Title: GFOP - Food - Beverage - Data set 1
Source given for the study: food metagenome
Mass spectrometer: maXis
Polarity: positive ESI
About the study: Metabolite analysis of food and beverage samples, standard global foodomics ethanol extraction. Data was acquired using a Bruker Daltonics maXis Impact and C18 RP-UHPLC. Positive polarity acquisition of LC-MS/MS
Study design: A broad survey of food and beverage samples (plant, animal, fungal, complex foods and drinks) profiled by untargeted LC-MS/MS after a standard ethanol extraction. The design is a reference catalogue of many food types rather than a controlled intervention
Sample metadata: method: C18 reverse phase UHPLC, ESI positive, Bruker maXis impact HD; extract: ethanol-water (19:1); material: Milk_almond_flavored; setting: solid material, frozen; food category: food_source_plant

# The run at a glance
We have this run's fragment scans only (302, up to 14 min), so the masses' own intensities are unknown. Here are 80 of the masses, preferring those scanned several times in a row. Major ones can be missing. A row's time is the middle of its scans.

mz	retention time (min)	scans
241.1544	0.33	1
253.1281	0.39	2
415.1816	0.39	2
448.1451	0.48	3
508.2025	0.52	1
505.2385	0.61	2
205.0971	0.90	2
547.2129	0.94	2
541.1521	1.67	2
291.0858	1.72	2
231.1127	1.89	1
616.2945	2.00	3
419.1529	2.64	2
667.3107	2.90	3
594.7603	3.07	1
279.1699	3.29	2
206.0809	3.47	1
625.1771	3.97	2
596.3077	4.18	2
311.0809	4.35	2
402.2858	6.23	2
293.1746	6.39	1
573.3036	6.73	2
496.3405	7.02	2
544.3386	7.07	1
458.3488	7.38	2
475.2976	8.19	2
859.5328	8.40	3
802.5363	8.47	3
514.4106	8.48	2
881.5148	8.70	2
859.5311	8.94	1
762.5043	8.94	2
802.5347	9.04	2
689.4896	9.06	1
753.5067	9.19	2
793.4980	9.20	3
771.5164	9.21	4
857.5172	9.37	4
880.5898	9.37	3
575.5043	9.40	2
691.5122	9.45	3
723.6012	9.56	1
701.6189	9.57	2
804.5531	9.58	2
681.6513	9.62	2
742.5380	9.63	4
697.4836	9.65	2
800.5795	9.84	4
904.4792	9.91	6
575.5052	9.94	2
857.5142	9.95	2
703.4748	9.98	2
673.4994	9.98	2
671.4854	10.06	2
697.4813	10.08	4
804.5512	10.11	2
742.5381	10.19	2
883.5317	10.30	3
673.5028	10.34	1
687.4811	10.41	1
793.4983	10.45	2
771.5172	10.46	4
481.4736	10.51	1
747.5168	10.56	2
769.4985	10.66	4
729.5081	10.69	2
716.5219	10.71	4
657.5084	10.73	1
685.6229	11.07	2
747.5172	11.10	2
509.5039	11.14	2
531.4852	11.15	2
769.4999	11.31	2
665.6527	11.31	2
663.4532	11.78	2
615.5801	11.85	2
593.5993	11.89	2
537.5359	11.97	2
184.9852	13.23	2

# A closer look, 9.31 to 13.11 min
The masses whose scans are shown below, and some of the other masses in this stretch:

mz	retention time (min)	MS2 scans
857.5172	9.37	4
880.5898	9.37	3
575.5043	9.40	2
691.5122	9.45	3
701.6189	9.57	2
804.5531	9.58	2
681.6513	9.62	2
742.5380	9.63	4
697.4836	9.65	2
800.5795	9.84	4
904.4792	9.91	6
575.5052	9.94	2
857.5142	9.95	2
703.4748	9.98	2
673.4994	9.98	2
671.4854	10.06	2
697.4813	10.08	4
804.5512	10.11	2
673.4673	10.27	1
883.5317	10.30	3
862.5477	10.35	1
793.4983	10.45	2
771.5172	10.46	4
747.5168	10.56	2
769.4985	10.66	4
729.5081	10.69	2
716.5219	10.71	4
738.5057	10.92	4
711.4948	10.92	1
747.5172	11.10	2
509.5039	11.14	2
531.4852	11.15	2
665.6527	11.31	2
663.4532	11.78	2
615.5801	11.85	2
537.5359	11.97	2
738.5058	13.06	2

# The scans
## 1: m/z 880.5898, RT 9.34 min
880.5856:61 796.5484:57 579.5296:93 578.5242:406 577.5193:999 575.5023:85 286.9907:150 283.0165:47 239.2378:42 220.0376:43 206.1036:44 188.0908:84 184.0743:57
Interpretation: Ion formula C45H87NO13P+; adduct and structure open. Confidence 0.99. Class: Glycerophospholipids.
Peak formulas, by exact mass: m/z 184.0743 C5H15NO4P+; m/z 220.0376 C7H11NO5P+; m/z 239.2378 C16H31O+; m/z 283.0165 C15H8O4P+; m/z 575.5023 C37H67O4+; m/z 577.5193 C37H69O4+; m/z 796.5484 C44H79NO9P+; m/z 880.5856 C45H87NO13P+ precursor

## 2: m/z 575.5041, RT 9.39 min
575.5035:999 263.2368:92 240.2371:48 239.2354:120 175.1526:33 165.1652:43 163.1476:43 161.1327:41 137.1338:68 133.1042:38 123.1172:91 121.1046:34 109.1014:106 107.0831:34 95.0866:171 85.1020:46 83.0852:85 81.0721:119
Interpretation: Small ions: 163.1476 C12H19+, 161.1327 C12H17+, 123.1172 C9H15+, 109.1014 C8H13+, 85.1020 C6H13+, 83.0852 C6H11+. No formula scored well. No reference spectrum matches.

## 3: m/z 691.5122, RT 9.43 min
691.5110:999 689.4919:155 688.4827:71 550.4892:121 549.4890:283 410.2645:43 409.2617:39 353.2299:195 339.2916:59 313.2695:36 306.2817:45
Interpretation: Best ion formula, uncertain: C39H72NaO8+. This scan alone may not settle the call.

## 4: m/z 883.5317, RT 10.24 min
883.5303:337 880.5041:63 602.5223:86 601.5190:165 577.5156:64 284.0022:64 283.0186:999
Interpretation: Ion C45H81NaO13P+, likely [M+Na]+ of C45H81O13P; structure open. Confidence 0.91. Class: Glycerophospholipids.
Peak formulas, by exact mass: m/z 283.0186 C6H13NaO9P+; m/z 577.5156 C35H70NaO4+; m/z 883.5303 C45H81NaO13P+ precursor

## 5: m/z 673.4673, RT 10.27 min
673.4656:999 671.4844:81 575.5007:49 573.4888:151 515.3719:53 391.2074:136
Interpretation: Ion formula C40H65O8+; adduct and structure open.

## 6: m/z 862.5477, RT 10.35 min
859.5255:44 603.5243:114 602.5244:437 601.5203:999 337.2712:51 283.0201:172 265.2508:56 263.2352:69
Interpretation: Tentatively the lipid PI 36:3 (C45H81O13P, [M+H]+). What was isolated is the M+1 isotope of that ion. Confidence 0.52.

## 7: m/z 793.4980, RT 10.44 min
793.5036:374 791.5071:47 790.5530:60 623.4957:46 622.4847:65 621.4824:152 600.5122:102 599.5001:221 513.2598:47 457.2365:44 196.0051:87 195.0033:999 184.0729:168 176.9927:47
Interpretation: Ion C42H75NaO10P+, likely [M+Na]+ of C42H75O10P; structure open. Confidence 0.94. Class: Glycerophospholipids.
Peak formulas, by exact mass: m/z 176.9927 C3H7NaO5P+; m/z 195.0033 C3H9NaO6P+; m/z 457.2365 C23H38O7P+; m/z 599.5001 C37H68NaO4+; m/z 793.5036 C42H75NaO10P+ precursor

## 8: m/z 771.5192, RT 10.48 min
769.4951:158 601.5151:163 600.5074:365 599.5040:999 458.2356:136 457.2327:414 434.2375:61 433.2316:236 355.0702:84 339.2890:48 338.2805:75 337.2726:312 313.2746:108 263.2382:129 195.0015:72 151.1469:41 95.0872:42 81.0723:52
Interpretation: Elutes with scan 7, and together they fit one molecule, C42H75O10P, as [M+Na]+ there and [M+H]+ here. That would make the ion C42H76O10P+.
Peak formulas, by exact mass: m/z 263.2382 C18H31O+; m/z 313.2746 C19H37O3+; m/z 337.2726 C21H37O3+; m/z 339.2890 C21H39O3+; m/z 599.5040 C39H67O4+

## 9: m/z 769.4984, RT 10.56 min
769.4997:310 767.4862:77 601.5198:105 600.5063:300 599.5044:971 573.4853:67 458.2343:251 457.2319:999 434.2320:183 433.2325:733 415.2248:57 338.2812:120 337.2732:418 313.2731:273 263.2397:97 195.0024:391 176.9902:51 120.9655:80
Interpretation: Best ion formula, uncertain: C40H75NaO10P+.
Peak formulas, by exact mass: m/z 195.0024 C3H9NaO6P+; m/z 313.2731 C19H37O3+; m/z 433.2325 C19H39NaO7P+; m/z 457.2319 C21H39NaO7P+; m/z 573.4853 C35H66NaO4+; m/z 769.4997 C40H75NaO10P+ precursor

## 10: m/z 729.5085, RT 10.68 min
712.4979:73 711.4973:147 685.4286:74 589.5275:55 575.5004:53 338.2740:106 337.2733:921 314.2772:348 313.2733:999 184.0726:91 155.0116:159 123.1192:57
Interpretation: Best ion formula, uncertain: C40H74O9P+.
Peak formulas, by exact mass: m/z 313.2733 C19H37O3+; m/z 337.2733 C21H37O3+; m/z 711.4973 C40H72O8P+

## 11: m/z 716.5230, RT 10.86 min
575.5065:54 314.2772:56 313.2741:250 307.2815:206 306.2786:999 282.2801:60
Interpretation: Ion C39H75NO8P+, likely [M+H]+ of C39H74NO8P; structure open. Confidence 0.96. Class: Glycerophospholipids.
Peak formulas, by exact mass: m/z 282.2801 C18H36NO+; m/z 306.2786 C20H36NO+; m/z 313.2741 C19H37O3+; m/z 575.5065 C37H67O4+

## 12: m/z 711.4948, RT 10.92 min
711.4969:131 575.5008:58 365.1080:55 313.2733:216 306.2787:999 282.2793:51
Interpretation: Best ion formula, uncertain: C38H73NaO8P+. Another ion of the same compound would help confirm this. Some main peaks are unassigned, so the spectrum may be mixed.

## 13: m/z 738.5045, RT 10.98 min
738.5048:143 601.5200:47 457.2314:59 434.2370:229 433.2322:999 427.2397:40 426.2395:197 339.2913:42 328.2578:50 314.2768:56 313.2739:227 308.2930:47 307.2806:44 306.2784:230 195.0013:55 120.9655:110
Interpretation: LNAPE 16:0/N-18:2, CCCCCC=CCC=CCCCCCCCC(=O)NCCOP(=O)(O)OCC(O)COC(=O)CCCCCCCCCCCCCCC or a close isomer (C39H74NO8P, [M+Na]+). Confidence 0.91. Class: Glycerophospholipids.
Peak formulas, by exact mass: m/z 308.2930 C18H39NNaO+; m/z 313.2739 C19H37O3+; m/z 339.2913 C21H39O3+; m/z 433.2322 C19H39NaO7P+; m/z 457.2314 C21H39NaO7P+; m/z 738.5048 C39H74NNaO8P+ precursor
Ranked candidates for C39H74NO8P [M+Na]+: LNAPE 16:0/N-18:2, CCCCCC=CCC=CCCCCCCCC(=O)NCCOP(=O)(O)OCC(O)COC(=O)CCCCCCCCCCCCCCC (0.38); other (0.62)

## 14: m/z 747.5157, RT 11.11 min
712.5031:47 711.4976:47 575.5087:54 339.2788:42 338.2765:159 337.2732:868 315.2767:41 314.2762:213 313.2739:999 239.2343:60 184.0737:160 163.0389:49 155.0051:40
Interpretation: Ion C40H76O10P+, likely [M+H]+ of C40H75O10P; structure open. Confidence 0.97. Class: Glycerophospholipids.
Peak formulas, by exact mass: m/z 163.0389 C9H7O3+; m/z 313.2739 C19H37O3+; m/z 337.2732 C21H37O3+; m/z 711.4976 C40H72O8P+

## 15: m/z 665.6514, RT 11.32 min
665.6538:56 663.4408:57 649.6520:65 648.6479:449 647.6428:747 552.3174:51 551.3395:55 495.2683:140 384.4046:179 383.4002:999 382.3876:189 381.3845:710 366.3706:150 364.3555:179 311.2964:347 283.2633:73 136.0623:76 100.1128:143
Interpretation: Mass differences fit H2O to 647.6428. Small ions: 100.1128 C6H14N+. No formula scored well. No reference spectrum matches.

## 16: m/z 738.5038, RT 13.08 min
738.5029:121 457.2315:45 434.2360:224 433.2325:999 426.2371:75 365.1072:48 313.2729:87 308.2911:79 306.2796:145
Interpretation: LNAPE 16:0/N-18:2, CCCCCC=CCC=CCCCCCCCC(=O)NCCOP(=O)(O)OCC(O)COC(=O)CCCCCCCCCCCCCCC or a close isomer (C39H74NO8P, [M+Na]+). Confidence 0.92. Class: Glycerophospholipids.
Peak formulas, by exact mass: m/z 306.2796 C20H36NO+; m/z 313.2729 C19H37O3+; m/z 426.2371 C20H38NNaO5P+; m/z 433.2325 C19H39NaO7P+; m/z 457.2315 C21H39NaO7P+; m/z 738.5029 C39H74NNaO8P+ precursor
Ranked candidates for C39H74NO8P [M+Na]+: LNAPE 16:0/N-18:2, CCCCCC=CCC=CCCCCCCCC(=O)NCCOP(=O)(O)OCC(O)COC(=O)CCCCCCCCCCCCCCC (0.39); other (0.61)

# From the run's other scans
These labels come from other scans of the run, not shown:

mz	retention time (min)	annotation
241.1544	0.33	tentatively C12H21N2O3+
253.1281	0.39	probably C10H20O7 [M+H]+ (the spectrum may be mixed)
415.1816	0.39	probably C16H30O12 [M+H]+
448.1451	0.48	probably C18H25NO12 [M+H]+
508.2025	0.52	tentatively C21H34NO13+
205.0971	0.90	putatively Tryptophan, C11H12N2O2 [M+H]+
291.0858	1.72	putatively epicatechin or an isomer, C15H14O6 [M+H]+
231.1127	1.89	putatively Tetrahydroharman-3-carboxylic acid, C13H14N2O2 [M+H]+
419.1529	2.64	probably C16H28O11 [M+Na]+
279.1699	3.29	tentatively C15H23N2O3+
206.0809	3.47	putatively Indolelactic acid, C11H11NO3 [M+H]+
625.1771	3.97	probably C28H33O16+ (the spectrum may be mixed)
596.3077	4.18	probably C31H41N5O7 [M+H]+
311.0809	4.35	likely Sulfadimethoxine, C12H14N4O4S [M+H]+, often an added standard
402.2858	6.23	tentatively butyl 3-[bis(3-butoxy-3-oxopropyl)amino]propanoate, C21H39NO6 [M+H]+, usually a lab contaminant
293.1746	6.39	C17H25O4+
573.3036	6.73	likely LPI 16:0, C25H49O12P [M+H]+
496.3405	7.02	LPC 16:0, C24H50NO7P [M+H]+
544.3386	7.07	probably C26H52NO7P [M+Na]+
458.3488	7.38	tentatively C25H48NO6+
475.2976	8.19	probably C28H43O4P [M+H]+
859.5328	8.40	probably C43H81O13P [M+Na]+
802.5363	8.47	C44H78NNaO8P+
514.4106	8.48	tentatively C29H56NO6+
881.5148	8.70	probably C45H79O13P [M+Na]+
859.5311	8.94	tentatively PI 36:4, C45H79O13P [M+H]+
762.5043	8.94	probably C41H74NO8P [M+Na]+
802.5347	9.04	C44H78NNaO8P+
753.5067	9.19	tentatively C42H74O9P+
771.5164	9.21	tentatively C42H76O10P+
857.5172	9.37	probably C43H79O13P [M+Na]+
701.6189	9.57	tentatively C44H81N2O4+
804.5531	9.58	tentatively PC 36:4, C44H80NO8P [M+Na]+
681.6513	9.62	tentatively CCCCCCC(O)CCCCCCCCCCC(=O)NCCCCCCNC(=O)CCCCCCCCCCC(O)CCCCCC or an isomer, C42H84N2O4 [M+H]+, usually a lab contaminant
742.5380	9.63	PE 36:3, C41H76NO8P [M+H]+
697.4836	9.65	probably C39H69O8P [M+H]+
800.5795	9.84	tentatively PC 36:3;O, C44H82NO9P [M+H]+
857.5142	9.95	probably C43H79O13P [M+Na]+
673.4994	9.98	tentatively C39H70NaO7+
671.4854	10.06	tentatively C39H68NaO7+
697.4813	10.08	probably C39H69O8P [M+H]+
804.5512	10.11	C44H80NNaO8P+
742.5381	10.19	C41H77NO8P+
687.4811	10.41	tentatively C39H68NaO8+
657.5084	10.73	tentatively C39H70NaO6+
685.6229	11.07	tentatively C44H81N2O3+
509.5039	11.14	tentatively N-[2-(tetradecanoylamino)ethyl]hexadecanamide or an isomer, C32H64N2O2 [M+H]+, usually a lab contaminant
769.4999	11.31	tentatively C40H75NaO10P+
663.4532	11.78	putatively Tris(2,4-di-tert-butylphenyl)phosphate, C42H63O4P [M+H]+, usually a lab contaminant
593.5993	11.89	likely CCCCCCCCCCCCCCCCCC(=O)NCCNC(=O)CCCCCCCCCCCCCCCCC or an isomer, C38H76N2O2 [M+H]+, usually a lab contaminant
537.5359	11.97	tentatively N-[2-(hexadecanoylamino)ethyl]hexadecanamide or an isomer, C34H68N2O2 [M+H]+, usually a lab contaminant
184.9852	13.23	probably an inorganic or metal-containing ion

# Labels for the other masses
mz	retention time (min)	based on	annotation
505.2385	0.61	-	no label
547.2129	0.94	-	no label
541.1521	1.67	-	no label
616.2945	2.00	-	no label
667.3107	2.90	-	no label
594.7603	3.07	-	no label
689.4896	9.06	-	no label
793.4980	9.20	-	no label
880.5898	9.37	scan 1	C45H87NO13P+
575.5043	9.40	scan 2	no label
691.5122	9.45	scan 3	tentatively C39H72NaO8+
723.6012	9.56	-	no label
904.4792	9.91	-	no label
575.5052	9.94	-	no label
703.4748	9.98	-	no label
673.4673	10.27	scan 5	probably C40H65O8+
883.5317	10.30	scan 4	probably C45H81O13P [M+Na]+
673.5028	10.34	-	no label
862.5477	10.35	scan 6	perhaps an isotope peak of C45H82O13P+
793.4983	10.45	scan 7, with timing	probably [M+Na]+ of the molecule that gives 771.5172 (C42H75O10P)
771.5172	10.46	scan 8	probably C42H75O10P [M+H]+
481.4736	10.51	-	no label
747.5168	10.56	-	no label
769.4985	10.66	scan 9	tentatively C40H75NaO10P+
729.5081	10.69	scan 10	tentatively C40H74O9P+
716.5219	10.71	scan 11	probably C39H74NO8P [M+H]+
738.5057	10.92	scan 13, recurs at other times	LNAPE 16:0/N-18:2 or an isomer, C39H74NO8P [M+Na]+ (perhaps background, or a peak's tail)
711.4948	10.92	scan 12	tentatively C38H73NaO8P+ (the spectrum may be mixed)
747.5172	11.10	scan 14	probably C40H75O10P [M+H]+
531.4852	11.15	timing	probably [M+Na]+ of the molecule that gives 509.5039 (C32H64N2O2), usually a lab contaminant
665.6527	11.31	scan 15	no label
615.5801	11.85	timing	probably [M+Na]+ of the molecule that gives 593.5993 (C38H76N2O2), usually a lab contaminant
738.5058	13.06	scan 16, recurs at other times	LNAPE 16:0/N-18:2 or an isomer, C39H74NO8P [M+Na]+ (perhaps background, or a peak's tail)

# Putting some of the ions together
- At 10.46 min, 2 masses probably come from one molecule, C42H75O10P: 771.5172 [M+H]+ and 793.4983 [M+Na]+.
- At 11.14 min, 2 masses probably come from one molecule, tentatively N-[2-(tetradecanoylamino)ethyl]hexadecanamide or an isomer (C32H64N2O2), usually a lab contaminant: 509.5039 [M+H]+ and 531.4852 [M+Na]+.
- At 11.89 min, 2 masses probably come from one molecule, likely CCCCCCCCCCCCCCCCCC(=O)NCCNC(=O)CCCCCCCCCCCCCCCCC or an isomer (C38H76N2O2), usually a lab contaminant: 593.5993 [M+H]+ and 615.5801 [M+Na]+.